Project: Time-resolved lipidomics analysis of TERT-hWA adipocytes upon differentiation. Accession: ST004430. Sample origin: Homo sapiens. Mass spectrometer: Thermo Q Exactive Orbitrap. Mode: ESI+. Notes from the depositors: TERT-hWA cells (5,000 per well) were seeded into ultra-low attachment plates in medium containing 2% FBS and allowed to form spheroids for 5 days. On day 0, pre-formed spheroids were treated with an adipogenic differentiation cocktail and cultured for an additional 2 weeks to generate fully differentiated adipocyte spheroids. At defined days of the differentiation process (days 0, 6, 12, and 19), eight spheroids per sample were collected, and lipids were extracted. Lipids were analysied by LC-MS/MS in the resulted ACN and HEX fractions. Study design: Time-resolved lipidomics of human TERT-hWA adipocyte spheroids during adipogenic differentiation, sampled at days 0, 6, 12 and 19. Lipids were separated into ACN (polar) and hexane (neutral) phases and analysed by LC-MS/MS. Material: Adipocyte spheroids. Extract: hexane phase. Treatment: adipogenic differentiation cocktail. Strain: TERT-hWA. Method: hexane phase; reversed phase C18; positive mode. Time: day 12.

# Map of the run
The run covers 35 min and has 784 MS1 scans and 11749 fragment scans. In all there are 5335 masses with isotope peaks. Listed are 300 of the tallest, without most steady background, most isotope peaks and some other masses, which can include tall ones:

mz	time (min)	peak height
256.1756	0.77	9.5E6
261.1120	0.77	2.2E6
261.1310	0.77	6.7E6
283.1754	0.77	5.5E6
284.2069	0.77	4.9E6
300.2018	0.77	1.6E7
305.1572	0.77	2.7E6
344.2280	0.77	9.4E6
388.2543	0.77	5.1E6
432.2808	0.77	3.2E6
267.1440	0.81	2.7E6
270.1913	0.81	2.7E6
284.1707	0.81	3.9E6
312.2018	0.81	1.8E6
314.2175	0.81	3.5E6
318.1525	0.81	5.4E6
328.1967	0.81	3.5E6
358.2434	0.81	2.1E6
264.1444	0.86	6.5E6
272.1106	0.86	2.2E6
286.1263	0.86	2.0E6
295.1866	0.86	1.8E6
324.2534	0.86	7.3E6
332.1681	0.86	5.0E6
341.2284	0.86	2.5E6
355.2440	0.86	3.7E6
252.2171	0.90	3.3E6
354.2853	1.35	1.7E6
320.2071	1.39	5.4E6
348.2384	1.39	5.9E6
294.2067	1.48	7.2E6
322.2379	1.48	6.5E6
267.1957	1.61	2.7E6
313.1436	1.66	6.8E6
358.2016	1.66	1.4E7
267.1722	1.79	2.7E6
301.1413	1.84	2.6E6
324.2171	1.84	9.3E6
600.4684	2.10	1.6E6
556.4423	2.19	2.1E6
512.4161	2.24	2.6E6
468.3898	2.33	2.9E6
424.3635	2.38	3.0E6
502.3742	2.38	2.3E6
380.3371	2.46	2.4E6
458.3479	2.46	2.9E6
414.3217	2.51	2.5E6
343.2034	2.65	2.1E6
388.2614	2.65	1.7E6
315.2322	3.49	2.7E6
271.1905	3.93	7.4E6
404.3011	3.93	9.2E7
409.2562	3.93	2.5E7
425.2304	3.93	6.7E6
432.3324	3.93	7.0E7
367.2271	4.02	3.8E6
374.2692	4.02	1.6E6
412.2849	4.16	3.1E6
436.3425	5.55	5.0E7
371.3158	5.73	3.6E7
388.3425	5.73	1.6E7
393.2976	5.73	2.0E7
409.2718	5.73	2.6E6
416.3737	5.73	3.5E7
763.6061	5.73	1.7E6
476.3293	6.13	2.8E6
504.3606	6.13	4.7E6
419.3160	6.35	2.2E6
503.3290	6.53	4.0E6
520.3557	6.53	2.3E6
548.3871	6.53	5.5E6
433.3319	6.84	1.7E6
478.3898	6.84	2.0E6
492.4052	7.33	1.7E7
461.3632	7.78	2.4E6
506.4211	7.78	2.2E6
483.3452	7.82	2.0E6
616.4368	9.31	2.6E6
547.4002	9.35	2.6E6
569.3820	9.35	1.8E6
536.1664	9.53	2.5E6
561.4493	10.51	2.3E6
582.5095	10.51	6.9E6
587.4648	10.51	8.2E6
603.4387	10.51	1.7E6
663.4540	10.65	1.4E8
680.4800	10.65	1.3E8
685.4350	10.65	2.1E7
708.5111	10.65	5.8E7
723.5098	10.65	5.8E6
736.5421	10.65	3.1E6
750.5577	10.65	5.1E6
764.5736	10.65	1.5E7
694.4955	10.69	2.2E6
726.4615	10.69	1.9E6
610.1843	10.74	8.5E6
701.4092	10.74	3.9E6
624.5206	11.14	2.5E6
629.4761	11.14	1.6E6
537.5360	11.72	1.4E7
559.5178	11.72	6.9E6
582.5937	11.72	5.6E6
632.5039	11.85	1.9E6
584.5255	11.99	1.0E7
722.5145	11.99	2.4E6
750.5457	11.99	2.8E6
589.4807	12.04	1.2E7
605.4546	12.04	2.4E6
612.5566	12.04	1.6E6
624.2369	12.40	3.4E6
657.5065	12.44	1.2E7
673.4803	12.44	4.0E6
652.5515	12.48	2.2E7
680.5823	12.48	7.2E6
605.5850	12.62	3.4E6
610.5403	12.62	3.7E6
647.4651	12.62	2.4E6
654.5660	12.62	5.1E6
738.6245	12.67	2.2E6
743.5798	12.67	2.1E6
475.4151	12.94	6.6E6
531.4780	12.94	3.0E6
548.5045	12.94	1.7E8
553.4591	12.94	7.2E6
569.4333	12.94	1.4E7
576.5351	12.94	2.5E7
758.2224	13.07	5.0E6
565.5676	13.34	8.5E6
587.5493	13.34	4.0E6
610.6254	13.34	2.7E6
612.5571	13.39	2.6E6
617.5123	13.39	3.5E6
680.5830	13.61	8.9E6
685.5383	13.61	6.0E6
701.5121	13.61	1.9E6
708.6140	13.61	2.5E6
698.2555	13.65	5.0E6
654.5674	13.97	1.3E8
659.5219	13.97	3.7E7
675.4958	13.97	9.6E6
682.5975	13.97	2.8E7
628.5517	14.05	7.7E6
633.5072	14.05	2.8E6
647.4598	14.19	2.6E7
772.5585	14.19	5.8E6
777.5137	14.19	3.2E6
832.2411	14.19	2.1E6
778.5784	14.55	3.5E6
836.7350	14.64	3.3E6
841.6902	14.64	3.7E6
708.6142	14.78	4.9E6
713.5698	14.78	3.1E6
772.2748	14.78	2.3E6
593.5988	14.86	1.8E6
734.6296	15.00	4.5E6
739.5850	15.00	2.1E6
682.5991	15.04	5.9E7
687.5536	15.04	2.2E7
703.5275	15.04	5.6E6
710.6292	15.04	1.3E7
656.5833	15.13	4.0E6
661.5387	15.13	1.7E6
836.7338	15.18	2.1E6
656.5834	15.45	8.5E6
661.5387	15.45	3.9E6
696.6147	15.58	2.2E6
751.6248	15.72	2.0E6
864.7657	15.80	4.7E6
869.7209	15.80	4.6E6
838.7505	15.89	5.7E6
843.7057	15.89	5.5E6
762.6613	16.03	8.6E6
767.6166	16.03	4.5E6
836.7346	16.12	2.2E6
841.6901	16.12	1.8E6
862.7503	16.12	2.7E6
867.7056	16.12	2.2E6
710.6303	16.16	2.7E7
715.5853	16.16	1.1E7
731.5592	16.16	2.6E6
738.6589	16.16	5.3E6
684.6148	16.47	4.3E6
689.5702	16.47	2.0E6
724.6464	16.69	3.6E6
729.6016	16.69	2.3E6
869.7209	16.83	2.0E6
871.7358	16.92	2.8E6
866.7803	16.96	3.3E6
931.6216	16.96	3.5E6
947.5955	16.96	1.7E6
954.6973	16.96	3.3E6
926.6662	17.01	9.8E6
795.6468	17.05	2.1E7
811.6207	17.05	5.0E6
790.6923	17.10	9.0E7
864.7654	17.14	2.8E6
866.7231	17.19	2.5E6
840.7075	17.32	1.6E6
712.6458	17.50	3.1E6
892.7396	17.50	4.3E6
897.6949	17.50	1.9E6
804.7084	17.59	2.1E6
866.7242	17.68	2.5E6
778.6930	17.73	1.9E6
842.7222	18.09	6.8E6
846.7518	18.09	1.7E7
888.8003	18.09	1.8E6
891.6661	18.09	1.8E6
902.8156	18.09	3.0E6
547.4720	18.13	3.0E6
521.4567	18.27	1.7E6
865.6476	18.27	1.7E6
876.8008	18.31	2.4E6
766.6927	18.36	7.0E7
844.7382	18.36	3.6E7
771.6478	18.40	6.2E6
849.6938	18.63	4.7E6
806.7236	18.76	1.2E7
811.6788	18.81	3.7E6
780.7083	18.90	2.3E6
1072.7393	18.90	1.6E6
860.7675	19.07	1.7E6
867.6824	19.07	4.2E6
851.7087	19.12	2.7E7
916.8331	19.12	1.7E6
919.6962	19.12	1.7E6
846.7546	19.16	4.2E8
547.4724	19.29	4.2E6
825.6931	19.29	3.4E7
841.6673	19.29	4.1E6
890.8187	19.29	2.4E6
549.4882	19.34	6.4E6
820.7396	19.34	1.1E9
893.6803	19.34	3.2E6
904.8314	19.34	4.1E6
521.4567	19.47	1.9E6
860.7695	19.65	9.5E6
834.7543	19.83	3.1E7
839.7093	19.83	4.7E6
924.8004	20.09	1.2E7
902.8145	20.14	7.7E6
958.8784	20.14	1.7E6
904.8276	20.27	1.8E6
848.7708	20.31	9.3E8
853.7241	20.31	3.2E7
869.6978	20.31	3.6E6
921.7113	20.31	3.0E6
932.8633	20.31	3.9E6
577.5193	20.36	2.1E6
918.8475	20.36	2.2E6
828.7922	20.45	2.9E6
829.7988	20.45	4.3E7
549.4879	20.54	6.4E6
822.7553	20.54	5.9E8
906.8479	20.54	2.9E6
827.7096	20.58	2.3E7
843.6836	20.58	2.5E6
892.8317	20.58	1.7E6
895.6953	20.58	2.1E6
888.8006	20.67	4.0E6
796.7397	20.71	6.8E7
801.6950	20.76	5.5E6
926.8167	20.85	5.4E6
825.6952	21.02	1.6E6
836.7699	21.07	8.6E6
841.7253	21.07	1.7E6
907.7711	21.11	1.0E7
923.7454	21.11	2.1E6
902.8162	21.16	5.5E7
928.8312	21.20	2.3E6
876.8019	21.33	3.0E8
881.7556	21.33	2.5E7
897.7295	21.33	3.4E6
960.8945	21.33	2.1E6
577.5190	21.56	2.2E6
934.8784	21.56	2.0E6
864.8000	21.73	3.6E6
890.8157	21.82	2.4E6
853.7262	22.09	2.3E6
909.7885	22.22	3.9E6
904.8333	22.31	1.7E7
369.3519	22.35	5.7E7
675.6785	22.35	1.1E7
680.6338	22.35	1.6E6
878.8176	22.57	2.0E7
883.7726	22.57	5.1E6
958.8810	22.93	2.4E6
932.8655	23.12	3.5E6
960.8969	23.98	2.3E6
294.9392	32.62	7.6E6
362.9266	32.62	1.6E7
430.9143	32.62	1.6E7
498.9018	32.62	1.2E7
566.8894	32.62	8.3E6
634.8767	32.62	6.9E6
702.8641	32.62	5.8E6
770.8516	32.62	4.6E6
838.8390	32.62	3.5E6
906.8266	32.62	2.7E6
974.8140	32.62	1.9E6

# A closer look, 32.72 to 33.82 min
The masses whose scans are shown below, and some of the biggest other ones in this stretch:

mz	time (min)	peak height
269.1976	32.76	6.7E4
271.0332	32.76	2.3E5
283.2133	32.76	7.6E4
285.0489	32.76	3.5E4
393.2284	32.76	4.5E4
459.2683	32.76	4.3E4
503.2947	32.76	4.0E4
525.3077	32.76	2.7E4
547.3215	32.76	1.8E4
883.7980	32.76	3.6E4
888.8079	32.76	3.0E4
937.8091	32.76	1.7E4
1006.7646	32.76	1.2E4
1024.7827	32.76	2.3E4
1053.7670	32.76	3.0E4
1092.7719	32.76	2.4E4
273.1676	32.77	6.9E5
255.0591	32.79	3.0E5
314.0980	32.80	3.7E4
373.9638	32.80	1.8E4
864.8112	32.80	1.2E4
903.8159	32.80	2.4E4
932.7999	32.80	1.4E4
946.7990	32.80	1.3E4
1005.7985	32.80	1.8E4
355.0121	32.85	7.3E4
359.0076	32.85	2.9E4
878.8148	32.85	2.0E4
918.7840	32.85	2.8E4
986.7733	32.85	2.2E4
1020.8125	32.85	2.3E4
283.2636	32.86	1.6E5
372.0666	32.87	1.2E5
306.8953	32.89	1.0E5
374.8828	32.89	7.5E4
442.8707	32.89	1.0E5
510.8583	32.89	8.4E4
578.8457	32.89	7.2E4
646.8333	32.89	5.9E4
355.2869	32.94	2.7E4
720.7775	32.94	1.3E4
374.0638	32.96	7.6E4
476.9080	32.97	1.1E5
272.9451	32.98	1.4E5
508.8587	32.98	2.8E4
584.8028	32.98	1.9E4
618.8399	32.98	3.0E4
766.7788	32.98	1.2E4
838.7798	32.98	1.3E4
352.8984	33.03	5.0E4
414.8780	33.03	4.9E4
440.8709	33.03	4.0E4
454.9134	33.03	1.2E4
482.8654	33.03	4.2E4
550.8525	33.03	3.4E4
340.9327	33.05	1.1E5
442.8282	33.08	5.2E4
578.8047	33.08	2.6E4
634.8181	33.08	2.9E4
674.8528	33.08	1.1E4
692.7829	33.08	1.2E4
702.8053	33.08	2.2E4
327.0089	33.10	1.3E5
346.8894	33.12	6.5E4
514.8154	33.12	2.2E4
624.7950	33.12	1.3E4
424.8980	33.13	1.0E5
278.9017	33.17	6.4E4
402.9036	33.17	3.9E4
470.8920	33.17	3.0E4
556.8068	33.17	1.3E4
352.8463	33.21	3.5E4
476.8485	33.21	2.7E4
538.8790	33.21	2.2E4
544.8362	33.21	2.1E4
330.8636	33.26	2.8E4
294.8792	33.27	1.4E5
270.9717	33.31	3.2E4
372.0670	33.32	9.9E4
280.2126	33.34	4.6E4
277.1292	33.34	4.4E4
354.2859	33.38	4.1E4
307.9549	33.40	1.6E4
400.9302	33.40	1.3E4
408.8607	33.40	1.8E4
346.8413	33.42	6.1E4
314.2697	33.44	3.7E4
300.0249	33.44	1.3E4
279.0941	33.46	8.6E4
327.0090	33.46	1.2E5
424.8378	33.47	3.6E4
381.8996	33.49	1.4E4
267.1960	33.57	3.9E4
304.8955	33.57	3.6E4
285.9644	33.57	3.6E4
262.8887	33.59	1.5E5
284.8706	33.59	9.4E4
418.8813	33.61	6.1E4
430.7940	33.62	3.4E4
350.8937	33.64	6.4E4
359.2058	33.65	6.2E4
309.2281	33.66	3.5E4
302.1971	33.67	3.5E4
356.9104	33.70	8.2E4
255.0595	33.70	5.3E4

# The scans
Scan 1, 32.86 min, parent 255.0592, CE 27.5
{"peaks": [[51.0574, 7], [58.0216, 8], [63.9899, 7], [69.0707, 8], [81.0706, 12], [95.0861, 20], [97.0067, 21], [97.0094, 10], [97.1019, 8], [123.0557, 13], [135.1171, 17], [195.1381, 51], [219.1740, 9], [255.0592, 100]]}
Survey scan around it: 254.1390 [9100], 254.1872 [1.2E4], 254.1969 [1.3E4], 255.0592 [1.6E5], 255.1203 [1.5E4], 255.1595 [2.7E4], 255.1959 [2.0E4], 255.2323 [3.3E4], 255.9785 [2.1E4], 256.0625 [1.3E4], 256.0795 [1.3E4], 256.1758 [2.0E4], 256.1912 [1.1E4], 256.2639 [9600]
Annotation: Low-mass fragments fit 123.0557 C6H7N2O+.

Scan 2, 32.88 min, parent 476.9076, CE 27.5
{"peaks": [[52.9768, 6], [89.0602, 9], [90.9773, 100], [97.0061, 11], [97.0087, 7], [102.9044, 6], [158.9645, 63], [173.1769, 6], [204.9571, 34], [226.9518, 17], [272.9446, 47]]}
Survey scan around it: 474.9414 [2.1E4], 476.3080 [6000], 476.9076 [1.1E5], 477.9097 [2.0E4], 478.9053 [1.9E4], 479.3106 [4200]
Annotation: Reads as inorganic or metal-containing ion.

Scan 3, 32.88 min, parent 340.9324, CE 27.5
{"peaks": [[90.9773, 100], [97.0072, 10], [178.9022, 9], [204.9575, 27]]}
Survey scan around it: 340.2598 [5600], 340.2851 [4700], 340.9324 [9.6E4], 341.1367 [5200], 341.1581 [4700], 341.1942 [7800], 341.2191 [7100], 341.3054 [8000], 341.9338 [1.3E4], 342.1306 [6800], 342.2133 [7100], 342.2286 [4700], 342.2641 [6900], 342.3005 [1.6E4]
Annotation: Reads as inorganic or metal-containing ion.

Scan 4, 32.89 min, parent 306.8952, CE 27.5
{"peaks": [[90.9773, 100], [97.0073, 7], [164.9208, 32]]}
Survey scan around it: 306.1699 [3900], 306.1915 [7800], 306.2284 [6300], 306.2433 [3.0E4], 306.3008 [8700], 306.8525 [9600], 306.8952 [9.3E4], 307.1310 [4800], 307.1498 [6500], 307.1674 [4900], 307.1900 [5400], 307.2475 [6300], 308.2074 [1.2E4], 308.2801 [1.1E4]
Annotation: Reads as inorganic or metal-containing ion.

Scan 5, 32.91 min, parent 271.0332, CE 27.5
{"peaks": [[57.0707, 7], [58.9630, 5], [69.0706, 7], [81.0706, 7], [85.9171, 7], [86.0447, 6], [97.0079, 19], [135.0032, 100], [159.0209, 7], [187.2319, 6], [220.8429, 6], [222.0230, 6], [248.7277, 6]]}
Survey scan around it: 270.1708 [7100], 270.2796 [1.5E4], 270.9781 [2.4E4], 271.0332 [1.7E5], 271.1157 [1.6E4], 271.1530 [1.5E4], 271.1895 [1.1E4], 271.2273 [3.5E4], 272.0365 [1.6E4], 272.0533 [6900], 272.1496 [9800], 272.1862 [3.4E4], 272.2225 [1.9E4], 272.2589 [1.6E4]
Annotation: Low-mass fragments fit 69.0706 C5H9+, 57.0707 C4H9+.

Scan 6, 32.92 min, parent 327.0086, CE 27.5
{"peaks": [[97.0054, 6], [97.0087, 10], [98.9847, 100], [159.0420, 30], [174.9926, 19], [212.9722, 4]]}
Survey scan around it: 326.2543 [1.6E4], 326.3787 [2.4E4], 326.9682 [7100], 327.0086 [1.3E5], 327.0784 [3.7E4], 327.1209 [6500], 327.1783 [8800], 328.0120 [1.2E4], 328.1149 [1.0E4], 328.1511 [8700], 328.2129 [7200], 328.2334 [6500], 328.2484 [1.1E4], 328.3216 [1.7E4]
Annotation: Tentative composition C9H19Cl3O4P+.

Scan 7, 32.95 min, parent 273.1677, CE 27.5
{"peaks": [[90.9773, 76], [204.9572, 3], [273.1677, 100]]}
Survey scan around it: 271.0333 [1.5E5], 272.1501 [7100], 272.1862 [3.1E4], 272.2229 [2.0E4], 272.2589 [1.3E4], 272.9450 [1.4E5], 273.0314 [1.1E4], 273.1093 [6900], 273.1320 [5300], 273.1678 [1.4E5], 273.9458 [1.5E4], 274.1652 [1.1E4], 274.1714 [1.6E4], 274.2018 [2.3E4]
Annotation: The ion is C12H26NaO5+. Another ion of the same compound would help confirm this. The spectrum may be mixed.

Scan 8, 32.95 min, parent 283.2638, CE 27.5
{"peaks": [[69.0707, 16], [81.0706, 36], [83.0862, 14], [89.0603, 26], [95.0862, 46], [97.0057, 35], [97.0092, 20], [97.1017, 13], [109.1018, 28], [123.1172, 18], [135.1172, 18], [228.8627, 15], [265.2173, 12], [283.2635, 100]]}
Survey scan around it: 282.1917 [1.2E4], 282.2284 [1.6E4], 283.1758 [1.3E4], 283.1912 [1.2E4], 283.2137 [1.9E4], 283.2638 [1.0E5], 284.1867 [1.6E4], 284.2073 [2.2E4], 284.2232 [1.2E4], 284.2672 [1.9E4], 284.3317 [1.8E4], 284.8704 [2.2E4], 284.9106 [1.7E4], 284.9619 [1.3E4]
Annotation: C18H35O2+; most likely C18H34O2 as [M+H]+. No structure assigned.
Fragment ions: 69.0707 C5H9+; 81.0706 C6H9+; 83.0862 C6H11+; 95.0862 C7H11+; 97.1017 C7H13+; 109.1018 C8H13+; 123.1172 C9H15+; 135.1172 C10H15+; 283.2635 precursor

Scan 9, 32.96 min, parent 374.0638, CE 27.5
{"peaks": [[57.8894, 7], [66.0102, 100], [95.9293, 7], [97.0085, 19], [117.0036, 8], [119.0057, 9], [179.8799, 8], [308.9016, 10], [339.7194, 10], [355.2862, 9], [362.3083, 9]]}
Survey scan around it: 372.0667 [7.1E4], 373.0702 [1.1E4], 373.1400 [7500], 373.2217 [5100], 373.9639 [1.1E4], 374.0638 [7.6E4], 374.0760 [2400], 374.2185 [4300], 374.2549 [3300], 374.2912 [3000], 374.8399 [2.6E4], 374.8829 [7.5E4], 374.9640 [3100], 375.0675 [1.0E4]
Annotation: Formula candidates: C14H17NO9P+ 0.50.

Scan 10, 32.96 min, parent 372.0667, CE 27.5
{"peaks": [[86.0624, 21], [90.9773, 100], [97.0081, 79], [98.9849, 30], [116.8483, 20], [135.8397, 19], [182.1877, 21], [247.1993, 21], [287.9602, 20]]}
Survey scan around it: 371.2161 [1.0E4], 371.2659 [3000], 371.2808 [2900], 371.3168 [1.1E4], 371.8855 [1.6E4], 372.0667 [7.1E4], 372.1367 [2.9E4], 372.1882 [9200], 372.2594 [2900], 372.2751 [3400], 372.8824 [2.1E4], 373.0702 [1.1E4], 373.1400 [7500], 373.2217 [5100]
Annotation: Reads as inorganic or metal-containing ion. A better scan would help confirm this.

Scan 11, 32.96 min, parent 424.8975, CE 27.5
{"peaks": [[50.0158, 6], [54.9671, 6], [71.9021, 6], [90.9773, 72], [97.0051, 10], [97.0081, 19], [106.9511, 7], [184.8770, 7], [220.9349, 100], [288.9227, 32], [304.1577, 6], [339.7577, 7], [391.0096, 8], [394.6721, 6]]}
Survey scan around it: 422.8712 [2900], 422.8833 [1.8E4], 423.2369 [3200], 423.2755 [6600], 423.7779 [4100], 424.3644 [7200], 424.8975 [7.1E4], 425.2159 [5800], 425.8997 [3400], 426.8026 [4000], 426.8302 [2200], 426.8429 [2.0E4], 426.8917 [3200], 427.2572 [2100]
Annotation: Reads as inorganic or metal-containing ion. A better scan would help confirm this.

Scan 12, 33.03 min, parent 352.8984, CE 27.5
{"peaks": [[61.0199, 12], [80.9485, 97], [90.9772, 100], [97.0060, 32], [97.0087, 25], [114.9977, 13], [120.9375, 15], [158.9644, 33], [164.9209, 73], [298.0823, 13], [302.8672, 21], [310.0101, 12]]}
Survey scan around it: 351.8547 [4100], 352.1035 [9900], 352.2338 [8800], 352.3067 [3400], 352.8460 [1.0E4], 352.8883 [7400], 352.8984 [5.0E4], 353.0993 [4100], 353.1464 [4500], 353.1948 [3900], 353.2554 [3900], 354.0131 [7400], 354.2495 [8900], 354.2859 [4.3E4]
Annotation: Reads as inorganic or metal-containing ion.

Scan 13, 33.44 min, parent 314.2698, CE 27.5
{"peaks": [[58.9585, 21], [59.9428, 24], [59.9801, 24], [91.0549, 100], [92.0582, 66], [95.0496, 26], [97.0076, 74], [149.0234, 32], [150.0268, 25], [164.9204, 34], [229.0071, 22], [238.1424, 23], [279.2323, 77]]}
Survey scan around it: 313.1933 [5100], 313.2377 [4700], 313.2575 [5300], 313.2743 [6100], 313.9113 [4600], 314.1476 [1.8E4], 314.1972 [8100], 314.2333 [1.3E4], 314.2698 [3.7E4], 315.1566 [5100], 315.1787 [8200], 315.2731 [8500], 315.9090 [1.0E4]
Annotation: Tentatively the lipid FA 18:2;O (C18H32O3, [M+NH4]+). Much of the strong signal is not assigned to this ion. The spectrum may be mixed.

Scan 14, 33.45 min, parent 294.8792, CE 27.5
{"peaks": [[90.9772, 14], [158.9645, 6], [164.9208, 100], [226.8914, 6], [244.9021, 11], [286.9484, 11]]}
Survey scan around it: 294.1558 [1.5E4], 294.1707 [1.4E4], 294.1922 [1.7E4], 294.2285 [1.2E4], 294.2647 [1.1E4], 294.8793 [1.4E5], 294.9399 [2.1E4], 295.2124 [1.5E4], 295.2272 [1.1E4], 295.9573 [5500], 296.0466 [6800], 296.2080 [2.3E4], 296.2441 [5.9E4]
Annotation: Reads as inorganic or metal-containing ion.

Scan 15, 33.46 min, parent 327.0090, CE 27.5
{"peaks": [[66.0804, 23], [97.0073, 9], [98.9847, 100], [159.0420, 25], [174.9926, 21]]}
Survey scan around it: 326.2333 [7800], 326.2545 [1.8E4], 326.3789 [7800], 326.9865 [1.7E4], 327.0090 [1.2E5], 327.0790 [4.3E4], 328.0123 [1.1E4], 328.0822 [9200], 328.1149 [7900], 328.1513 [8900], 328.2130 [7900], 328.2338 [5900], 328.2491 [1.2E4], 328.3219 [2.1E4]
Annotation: Tentative composition C9H19Cl3O4P+.

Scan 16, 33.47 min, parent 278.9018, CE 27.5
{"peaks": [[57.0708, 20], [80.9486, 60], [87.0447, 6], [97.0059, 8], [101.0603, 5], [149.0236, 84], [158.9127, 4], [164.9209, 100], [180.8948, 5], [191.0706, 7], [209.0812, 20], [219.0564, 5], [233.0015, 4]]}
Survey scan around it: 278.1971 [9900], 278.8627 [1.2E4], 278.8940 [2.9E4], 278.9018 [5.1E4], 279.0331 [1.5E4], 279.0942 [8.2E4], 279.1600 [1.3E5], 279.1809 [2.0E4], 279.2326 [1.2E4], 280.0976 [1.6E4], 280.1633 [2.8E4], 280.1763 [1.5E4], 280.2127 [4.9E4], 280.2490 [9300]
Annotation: Low-mass fragments fit 57.0708 C4H9+. The spectrum may be mixed.

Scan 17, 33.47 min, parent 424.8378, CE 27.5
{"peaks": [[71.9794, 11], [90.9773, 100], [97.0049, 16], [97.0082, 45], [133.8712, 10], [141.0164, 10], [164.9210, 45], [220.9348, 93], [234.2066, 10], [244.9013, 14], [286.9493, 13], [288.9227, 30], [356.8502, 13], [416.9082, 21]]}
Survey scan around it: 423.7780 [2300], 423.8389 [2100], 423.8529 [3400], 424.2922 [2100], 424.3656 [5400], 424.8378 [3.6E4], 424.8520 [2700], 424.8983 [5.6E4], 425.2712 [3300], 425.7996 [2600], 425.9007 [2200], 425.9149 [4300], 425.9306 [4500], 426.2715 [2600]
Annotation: Reads as inorganic or metal-containing ion. The spectrum may be mixed.

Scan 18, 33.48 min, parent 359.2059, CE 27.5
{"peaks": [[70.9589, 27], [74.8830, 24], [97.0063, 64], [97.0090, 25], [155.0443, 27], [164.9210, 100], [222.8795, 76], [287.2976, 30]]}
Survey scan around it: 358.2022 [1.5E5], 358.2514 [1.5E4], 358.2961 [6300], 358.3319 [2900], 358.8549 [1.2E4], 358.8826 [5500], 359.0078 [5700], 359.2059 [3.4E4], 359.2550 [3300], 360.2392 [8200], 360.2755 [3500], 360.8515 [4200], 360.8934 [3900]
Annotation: Tentative composition C21H28NO4+. What was isolated is the M+1 isotope of that ion. The spectrum may be mixed.

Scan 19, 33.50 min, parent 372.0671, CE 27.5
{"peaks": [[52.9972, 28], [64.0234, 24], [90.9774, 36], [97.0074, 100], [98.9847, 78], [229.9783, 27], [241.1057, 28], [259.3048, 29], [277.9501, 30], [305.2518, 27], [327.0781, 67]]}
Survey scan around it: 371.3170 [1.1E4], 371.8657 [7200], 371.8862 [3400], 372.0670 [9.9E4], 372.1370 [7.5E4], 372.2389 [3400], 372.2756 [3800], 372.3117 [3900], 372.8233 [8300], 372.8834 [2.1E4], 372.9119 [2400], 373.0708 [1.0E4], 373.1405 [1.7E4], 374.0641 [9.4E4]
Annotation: Formula candidates: C15H19NO6PS+ 0.54. Top candidate: [M+H]+ of C15H18NO6PS. The spectrum may be mixed.

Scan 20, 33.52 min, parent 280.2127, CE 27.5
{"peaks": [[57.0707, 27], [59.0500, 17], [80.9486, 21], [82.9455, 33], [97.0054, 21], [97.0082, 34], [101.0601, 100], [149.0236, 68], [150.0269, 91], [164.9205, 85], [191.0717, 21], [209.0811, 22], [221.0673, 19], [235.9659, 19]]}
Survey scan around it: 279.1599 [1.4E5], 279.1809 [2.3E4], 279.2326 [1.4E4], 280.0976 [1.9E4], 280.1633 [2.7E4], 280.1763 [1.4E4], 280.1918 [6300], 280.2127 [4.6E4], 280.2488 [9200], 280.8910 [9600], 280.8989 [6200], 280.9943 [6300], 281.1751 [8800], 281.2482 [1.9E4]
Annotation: Tentative composition C13H30NO5+. The spectrum may be mixed.

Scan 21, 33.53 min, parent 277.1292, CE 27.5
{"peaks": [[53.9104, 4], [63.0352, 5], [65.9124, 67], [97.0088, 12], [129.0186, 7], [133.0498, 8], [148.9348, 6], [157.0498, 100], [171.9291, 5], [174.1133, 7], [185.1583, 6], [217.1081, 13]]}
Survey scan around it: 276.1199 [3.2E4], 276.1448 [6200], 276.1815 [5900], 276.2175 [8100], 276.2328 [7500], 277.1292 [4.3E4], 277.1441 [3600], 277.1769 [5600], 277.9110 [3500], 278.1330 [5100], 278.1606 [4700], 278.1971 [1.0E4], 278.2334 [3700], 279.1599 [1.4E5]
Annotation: [M+H]+ of C12H20O7, probably Triethyl citrate, CCOC(=O)CC(O)(CC(=O)OCC)C(=O)OCC.
Ranked candidates for C12H20O7 [M+H]+: 0.74 Triethyl citrate, CCOC(=O)CC(O)(CC(=O)OCC)C(=O)OCC; 0.26 not listed
Fragment ions: 129.0186 C5H5O4+; 133.0498 C5H9O4+; 157.0498 C7H9O4+; 217.1081 C10H17O5+ loss of C2H4O2

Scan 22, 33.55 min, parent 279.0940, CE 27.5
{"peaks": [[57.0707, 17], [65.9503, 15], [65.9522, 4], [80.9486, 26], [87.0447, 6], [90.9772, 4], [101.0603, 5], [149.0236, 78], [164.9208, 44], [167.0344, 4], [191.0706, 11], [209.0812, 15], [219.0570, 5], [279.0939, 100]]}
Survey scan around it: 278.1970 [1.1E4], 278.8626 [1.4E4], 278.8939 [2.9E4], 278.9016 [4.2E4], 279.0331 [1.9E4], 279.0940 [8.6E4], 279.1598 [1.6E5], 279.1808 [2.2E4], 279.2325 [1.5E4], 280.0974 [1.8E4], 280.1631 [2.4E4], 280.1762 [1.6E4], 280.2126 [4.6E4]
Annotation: Tentative composition C18H16OP+. Much of the strong signal is not assigned to this ion. The spectrum may be mixed.

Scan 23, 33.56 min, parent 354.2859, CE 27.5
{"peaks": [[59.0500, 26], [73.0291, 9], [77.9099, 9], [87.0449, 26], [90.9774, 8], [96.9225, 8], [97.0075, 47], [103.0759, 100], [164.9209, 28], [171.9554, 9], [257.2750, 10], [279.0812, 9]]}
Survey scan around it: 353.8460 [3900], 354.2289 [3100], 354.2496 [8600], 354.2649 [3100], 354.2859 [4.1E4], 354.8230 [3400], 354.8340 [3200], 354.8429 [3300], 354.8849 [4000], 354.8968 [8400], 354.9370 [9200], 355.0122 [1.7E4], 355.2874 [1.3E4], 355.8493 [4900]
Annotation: [M+NH4]+ of C17H36O6; best candidate, uncertain: CCCCOCCOCCOCOCCOCCOCCCC. A better scan would help confirm this.
Ranked candidates for C17H36O6 [M+NH4]+: 0.56 CCCCOCCOCCOCOCCOCCOCCCC; 0.44 not listed
Fragment ions: 59.0500 C3H7O+; 73.0291 C3H5O2+; 87.0449 C4H7O2+; 103.0759 C5H11O2+

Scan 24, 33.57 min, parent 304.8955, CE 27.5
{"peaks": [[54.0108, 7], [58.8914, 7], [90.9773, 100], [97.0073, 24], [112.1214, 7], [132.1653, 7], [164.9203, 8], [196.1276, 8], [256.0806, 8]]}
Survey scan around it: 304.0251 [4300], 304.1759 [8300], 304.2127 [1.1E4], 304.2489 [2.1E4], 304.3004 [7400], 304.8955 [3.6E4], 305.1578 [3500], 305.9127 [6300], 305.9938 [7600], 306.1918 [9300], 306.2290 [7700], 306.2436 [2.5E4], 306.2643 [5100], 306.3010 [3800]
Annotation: Reads as inorganic or metal-containing ion. A better scan would help confirm this.

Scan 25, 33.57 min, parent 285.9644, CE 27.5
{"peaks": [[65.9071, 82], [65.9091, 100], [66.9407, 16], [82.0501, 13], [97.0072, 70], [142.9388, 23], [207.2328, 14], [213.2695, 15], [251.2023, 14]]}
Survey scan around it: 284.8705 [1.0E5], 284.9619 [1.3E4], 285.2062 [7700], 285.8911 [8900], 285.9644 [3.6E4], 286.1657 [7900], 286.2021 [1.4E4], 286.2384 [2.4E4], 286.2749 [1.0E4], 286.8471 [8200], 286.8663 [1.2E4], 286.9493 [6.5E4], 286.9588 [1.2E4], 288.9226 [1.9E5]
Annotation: Reads as inorganic or metal-containing ion. The spectrum may be mixed.

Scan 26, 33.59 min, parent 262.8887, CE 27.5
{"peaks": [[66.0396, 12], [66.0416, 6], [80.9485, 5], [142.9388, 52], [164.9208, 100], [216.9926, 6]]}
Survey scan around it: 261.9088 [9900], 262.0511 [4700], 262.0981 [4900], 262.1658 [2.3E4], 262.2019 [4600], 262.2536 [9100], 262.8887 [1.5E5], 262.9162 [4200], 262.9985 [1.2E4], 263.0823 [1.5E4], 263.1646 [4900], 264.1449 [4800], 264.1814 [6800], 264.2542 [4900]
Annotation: Reads as inorganic or metal-containing ion.

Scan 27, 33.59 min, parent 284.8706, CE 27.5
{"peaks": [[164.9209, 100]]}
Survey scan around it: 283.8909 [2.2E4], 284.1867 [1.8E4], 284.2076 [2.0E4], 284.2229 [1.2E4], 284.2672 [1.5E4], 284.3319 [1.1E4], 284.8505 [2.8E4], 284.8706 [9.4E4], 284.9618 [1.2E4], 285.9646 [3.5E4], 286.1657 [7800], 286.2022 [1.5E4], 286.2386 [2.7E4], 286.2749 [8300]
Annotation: Reads as inorganic or metal-containing ion.

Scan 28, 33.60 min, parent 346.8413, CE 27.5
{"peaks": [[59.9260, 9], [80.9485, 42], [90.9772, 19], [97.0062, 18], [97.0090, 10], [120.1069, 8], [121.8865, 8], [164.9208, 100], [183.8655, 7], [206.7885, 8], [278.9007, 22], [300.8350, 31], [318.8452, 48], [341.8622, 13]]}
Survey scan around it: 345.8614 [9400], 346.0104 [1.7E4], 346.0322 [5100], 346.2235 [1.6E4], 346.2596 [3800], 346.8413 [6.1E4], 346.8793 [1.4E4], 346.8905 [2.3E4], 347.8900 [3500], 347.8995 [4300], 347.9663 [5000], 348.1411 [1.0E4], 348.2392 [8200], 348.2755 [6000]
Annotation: Reads as inorganic or metal-containing ion.

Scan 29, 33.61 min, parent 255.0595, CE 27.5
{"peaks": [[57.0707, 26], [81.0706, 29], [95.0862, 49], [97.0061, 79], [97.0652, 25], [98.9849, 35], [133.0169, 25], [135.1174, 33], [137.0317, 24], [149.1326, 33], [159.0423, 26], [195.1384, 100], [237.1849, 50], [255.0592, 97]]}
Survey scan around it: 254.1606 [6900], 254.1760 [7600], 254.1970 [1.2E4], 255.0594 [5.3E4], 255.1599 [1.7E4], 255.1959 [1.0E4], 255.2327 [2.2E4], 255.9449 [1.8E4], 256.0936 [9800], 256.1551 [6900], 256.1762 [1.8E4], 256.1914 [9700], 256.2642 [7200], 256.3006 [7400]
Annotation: Unknown. The spectrum may be mixed.

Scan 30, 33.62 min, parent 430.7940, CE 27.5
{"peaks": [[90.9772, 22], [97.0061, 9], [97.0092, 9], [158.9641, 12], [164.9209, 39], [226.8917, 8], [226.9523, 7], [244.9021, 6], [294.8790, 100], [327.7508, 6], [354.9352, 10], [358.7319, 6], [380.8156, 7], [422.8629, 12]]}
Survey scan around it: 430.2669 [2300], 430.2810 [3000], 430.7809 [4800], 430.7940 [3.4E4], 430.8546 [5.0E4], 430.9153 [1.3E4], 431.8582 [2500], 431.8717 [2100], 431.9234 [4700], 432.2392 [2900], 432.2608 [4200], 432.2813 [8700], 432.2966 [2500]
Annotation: Reads as inorganic or metal-containing ion. The spectrum may be mixed.

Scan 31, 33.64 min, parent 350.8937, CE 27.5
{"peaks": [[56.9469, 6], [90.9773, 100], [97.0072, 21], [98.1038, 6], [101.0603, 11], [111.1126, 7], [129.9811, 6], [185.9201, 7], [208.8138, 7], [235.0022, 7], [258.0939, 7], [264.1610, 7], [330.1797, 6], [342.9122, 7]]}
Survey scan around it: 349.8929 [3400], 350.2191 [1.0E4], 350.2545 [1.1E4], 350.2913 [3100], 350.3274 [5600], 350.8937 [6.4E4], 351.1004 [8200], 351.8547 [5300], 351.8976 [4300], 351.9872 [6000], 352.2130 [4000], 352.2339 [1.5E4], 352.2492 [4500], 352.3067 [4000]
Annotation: Reads as inorganic or metal-containing ion.

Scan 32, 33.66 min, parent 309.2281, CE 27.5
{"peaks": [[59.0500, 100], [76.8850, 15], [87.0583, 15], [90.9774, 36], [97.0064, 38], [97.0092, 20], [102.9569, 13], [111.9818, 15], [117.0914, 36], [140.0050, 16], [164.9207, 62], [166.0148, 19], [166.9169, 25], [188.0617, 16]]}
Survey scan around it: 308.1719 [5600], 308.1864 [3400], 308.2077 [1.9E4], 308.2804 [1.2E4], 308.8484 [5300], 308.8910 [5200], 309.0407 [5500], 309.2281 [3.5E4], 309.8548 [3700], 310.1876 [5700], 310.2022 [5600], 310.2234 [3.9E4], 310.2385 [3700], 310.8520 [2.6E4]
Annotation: [M+H]+ of C15H32O6; best candidate, uncertain: PPG (5), CC(O)COC(C)COC(C)COC(C)COC(C)CO. Much of the strong signal is not assigned to this ion.

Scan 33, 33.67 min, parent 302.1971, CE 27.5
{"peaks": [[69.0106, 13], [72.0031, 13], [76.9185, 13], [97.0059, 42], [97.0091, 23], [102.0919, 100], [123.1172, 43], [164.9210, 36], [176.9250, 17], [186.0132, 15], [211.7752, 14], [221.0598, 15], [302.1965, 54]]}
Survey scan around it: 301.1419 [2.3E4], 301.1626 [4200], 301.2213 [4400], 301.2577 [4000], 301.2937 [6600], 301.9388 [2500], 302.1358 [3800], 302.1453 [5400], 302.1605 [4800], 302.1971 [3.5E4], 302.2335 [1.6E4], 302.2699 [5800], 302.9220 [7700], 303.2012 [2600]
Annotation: Low-mass fragments fit 123.1172 C9H15+, 102.0919 C5H12NO+. The spectrum may be mixed.

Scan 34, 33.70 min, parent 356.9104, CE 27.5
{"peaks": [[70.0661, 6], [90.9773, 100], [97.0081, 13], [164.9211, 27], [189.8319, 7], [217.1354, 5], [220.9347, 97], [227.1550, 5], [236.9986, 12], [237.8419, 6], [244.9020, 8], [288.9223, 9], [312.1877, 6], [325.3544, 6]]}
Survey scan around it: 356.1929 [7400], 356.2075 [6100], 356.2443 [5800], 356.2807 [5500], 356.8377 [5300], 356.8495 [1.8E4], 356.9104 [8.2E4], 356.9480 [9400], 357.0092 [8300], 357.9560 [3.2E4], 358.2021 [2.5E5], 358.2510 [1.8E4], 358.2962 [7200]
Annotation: Reads as inorganic or metal-containing ion. A better scan would help confirm this.

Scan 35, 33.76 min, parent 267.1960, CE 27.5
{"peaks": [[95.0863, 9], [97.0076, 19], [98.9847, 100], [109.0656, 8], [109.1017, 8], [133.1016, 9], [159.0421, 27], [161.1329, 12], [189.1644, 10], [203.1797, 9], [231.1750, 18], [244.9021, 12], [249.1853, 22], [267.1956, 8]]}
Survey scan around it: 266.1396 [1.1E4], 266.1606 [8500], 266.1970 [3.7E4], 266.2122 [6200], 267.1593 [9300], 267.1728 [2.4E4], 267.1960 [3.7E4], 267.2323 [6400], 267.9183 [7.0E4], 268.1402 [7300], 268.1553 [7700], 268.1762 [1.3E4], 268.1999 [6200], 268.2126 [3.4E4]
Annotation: C16H27O3+; most likely C16H26O3 as [M+H]+. No structure assigned. Much of the strong signal is not assigned to this ion. The spectrum may be mixed.

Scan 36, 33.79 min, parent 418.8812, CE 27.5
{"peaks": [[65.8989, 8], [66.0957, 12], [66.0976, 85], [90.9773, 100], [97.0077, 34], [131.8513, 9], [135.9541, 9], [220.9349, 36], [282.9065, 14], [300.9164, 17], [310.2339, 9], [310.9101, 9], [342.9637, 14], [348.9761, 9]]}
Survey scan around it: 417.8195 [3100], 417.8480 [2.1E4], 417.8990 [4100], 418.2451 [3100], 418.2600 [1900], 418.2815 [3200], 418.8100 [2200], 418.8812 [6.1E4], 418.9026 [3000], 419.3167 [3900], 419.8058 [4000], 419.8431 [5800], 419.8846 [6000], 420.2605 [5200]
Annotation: Reads as inorganic or metal-containing ion.

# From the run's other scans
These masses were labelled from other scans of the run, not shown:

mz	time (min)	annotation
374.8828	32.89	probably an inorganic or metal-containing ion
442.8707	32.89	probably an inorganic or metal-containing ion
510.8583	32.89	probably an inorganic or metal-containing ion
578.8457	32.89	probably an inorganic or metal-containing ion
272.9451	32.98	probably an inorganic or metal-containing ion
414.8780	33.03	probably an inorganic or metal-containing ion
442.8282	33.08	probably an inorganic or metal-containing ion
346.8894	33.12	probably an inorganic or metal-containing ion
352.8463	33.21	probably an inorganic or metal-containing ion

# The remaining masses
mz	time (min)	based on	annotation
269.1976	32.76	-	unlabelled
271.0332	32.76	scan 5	unlabelled
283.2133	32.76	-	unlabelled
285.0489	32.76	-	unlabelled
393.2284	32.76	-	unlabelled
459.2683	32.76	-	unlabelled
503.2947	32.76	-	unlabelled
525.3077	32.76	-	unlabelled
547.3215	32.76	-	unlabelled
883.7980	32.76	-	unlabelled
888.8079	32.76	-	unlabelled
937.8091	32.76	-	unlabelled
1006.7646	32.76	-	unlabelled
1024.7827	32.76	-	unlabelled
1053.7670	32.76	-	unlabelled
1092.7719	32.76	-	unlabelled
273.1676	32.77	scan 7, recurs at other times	probably C12H26NaO5+ (the spectrum may be mixed) (perhaps background, or a peak's tail)
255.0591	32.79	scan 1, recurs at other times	unlabelled (perhaps background, or a peak's tail)
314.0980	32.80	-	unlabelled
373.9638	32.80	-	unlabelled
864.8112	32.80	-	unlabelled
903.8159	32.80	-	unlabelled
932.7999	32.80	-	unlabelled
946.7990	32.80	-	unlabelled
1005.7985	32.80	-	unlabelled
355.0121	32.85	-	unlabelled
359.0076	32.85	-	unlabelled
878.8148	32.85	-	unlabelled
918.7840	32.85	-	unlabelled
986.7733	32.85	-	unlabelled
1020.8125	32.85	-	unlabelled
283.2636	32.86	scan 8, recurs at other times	probably C18H34O2 [M+H]+ (perhaps background, or a peak's tail)
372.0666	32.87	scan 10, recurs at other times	probably an inorganic or metal-containing ion (perhaps background, or a peak's tail)
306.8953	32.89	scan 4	probably an inorganic or metal-containing ion
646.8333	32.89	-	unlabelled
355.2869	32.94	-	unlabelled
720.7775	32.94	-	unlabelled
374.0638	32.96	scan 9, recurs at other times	unlabelled (perhaps background, or a peak's tail)
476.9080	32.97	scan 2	probably an inorganic or metal-containing ion
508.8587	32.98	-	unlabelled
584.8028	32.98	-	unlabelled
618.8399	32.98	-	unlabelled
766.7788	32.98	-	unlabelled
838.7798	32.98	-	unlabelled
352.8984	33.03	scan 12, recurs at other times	probably an inorganic or metal-containing ion (perhaps background, or a peak's tail)
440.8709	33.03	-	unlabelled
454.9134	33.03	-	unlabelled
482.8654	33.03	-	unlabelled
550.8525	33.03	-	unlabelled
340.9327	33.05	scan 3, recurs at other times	probably an inorganic or metal-containing ion (perhaps background, or a peak's tail)
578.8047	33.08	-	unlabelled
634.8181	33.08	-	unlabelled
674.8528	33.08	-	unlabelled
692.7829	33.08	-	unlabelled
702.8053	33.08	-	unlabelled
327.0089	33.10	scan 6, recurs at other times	tentatively C9H19Cl3O4P+ (perhaps background, or a peak's tail)
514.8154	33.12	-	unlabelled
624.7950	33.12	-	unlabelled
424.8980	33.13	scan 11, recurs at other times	probably an inorganic or metal-containing ion (perhaps background, or a peak's tail)
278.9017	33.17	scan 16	unlabelled
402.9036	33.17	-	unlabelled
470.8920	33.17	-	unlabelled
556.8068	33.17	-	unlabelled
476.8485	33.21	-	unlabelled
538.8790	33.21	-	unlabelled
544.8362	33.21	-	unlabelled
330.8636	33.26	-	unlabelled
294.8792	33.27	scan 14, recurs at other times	probably an inorganic or metal-containing ion (perhaps background, or a peak's tail)
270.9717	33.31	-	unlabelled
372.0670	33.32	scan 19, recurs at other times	unlabelled (perhaps background, or a peak's tail)
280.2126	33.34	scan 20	tentatively C13H30NO5+ (the spectrum may be mixed)
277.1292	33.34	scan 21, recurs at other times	likely Triethyl citrate, C12H20O7 [M+H]+, usually a lab contaminant (perhaps background, or a peak's tail)
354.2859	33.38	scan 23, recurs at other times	tentatively CCCCOCCOCCOCOCCOCCOCCCC, C17H36O6 [M+NH4]+, usually a lab contaminant (perhaps background, or a peak's tail)
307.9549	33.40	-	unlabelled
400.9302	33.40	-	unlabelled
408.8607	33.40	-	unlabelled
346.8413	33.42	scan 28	probably an inorganic or metal-containing ion
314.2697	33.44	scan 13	tentatively FA 18:2;O, C18H32O3 [M+NH4]+ (the spectrum may be mixed)
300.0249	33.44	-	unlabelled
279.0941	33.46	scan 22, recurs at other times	tentatively C18H16OP+ (the spectrum may be mixed) (perhaps background, or a peak's tail)
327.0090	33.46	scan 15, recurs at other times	tentatively C9H19Cl3O4P+ (perhaps background, or a peak's tail)
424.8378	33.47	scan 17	probably an inorganic or metal-containing ion
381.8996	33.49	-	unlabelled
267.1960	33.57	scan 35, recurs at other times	probably C16H26O3 [M+H]+ (the spectrum may be mixed) (perhaps background, or a peak's tail)
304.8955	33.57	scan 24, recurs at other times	probably an inorganic or metal-containing ion (perhaps background, or a peak's tail)
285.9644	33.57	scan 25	probably an inorganic or metal-containing ion
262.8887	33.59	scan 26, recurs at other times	probably an inorganic or metal-containing ion (perhaps background, or a peak's tail)
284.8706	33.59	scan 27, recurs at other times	probably an inorganic or metal-containing ion (perhaps background, or a peak's tail)
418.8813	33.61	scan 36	probably an inorganic or metal-containing ion
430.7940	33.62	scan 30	probably an inorganic or metal-containing ion
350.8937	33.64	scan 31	probably an inorganic or metal-containing ion
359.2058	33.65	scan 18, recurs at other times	perhaps an isotope peak of C21H28NO4+ (perhaps background, or a peak's tail)
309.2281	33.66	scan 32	tentatively PPG (5), C15H32O6 [M+H]+ (the spectrum may be mixed), usually a lab contaminant
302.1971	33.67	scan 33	unlabelled
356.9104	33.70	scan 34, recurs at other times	probably an inorganic or metal-containing ion (perhaps background, or a peak's tail)
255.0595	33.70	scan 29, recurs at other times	unlabelled (perhaps background, or a peak's tail)